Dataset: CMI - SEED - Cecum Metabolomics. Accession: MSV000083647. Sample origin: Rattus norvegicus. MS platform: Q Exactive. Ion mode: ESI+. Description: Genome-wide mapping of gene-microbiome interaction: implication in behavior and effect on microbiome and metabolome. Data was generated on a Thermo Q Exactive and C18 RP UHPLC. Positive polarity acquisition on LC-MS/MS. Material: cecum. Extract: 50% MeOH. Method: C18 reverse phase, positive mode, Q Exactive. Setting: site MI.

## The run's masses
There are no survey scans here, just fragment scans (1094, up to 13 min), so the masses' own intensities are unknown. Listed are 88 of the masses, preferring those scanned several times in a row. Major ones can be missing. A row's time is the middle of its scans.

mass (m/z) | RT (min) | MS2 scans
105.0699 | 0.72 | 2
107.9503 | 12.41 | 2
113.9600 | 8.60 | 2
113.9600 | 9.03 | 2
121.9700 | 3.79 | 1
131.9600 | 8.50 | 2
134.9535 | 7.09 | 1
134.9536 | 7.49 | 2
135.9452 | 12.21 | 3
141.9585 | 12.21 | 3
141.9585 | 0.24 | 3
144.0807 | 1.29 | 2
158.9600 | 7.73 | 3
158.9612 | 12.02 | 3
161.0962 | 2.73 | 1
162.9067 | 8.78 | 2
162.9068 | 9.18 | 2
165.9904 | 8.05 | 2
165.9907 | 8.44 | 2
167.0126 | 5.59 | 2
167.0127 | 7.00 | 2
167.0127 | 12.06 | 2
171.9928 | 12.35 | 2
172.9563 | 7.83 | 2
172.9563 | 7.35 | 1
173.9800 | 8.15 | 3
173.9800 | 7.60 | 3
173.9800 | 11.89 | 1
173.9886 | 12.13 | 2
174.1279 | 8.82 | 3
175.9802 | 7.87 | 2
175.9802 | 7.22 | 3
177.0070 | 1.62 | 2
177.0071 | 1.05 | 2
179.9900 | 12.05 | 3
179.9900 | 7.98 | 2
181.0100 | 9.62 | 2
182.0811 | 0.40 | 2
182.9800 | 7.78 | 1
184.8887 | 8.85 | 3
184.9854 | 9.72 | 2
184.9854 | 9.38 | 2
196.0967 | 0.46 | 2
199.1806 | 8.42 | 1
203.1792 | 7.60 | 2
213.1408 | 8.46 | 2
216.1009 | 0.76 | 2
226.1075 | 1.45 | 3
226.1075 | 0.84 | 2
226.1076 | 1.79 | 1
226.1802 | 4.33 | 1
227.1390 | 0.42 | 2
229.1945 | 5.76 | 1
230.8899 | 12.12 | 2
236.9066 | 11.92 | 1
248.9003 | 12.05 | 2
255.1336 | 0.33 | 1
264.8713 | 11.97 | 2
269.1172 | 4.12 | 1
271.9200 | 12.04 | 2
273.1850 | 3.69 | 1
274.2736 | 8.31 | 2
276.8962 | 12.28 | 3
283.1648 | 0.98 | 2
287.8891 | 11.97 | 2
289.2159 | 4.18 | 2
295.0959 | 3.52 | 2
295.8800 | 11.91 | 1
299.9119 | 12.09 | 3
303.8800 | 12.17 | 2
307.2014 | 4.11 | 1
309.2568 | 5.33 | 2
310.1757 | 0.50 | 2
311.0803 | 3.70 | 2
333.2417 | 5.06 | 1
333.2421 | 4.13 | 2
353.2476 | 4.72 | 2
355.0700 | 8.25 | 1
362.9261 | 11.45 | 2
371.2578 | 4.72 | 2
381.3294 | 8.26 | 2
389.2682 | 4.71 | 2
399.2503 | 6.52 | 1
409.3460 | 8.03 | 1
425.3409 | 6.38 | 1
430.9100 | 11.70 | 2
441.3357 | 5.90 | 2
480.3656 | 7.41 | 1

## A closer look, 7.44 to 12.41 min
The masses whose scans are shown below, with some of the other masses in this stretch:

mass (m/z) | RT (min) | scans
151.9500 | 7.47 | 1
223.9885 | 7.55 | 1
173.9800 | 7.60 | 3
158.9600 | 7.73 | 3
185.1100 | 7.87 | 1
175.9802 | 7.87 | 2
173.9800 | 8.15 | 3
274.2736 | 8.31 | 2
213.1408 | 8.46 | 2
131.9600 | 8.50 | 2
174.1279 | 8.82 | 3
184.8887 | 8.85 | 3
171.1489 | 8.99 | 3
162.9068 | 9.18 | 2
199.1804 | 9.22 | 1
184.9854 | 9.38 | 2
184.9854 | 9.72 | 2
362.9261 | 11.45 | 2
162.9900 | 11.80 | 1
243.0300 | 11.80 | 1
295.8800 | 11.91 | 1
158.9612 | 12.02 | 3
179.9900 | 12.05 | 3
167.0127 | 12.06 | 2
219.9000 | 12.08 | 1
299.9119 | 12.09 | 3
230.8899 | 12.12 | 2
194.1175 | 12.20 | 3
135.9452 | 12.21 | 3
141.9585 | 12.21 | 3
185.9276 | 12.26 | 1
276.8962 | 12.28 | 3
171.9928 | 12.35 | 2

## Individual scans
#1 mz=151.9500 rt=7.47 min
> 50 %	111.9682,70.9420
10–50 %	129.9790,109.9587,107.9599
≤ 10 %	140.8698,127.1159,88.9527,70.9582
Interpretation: Likely inorganic or metal-containing ion. Confidence 0.80.

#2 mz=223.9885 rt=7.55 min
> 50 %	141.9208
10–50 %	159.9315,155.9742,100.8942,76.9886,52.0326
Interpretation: Likely inorganic or metal-containing ion. Confidence 0.65.

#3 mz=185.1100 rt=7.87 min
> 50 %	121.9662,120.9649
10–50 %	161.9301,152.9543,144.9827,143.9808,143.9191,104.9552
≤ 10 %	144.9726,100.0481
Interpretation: Likely inorganic or metal-containing ion. Confidence 0.80.

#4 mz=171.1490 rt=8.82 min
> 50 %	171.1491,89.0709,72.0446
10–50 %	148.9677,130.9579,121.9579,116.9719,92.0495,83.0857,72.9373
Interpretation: Ion C9H19N2O+, likely [M+H]+ of C9H18N2O; structure open. Confidence 0.95.
Ranked candidates for C9H18N2O [M+H]+: 3-Cyclohexyl-1,1-dimethylurea, CN(C)C(=O)NC1CCCCC1, p=0.31; none of these, p=0.69
Fragment ions: m/z 72.0446 C3H6NO+; m/z 83.0857 C6H11+; m/z 89.0709 C3H9N2O+; m/z 92.0495 C6H6N+; m/z 171.1491 precursor

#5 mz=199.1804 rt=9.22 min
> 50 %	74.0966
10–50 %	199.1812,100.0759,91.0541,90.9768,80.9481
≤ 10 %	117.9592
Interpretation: Ion C11H23N2O+, likely [M+H]+ of C11H22N2O; structure open. Confidence 0.97. Likely class: Organic carbonic acids and derivatives.
Ranked candidates for C11H22N2O [M+H]+: 3-cyclohexyl-1,1-diethylurea, CCN(CC)C(=O)NC1CCCCC1, p=0.27; none of these, p=0.73
Fragment ions: m/z 74.0966 C4H12N+; m/z 91.0541 C7H7+; m/z 100.0759 C5H10NO+; m/z 199.1812 precursor

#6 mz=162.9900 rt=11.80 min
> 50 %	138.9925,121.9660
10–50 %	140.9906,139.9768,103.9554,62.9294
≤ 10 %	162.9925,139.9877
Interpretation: Likely inorganic or metal-containing ion. Confidence 0.80.

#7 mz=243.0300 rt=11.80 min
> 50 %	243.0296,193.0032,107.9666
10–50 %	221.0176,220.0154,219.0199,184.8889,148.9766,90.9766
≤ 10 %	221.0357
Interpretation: Unassigned.

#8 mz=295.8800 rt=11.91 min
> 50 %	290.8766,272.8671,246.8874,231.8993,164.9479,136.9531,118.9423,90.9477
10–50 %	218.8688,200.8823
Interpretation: Likely inorganic or metal-containing ion. Confidence 0.80.

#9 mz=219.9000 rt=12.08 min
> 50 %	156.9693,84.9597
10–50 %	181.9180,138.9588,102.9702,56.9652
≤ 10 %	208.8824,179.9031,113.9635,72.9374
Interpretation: Likely inorganic or metal-containing ion. Confidence 0.80.

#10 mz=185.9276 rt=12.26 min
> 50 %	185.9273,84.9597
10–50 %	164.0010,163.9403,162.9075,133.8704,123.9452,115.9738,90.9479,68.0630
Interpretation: Likely inorganic or metal-containing ion. Confidence 0.65.

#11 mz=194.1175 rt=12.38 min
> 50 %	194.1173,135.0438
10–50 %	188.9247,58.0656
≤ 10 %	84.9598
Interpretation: Ion C11H16NO2+, likely [M+H]+ of C11H15NO2; structure open. Confidence 0.91.
Ranked candidates for C11H15NO2 [M+H]+: 1,3-Benzodioxolylbutanamine, CCC(N)Cc1ccc2c(c1)OCO2, p=0.10; CNC(C)Cc1cccc(C(=O)O)c1 (in silico), p=0.05; 3-[[ethyl(methyl)amino]methyl]benzoic acid, CCN(C)Cc1cccc(C(=O)O)c1, p=0.03; none of these, p=0.82
Fragment ions: m/z 58.0656 C3H8N+; m/z 135.0438 C8H7O2+; m/z 194.1173 precursor

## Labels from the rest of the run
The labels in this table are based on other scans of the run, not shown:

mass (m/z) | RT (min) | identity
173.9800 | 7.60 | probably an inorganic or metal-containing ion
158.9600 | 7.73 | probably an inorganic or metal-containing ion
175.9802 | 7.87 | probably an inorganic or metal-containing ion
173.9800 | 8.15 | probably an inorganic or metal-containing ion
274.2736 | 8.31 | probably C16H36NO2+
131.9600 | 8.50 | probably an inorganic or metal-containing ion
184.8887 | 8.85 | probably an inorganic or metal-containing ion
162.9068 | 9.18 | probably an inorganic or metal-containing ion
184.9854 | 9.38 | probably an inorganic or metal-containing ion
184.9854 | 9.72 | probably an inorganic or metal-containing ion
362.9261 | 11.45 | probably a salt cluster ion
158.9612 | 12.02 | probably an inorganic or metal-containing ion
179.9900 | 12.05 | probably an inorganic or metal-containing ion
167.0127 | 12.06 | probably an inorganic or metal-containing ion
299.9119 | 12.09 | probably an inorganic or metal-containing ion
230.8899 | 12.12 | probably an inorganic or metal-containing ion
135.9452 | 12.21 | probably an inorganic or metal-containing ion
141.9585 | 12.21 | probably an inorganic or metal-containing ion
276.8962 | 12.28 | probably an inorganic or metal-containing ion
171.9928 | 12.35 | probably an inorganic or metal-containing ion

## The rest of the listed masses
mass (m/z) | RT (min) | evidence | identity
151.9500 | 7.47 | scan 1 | probably an inorganic or metal-containing ion
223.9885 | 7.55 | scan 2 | probably an inorganic or metal-containing ion
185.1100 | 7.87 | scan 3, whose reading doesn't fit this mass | unassigned
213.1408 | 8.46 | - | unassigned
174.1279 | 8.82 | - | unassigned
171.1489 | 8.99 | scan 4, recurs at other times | probably C9H18N2O [M+H]+ (perhaps background, or a peak's tail)
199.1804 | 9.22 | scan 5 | probably C11H22N2O [M+H]+
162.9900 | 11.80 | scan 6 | probably an inorganic or metal-containing ion
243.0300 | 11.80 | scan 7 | unassigned
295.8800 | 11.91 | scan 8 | probably an inorganic or metal-containing ion
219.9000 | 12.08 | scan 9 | probably an inorganic or metal-containing ion
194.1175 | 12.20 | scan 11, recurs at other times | probably C11H15NO2 [M+H]+ (perhaps background, or a peak's tail)
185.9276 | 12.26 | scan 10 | probably an inorganic or metal-containing ion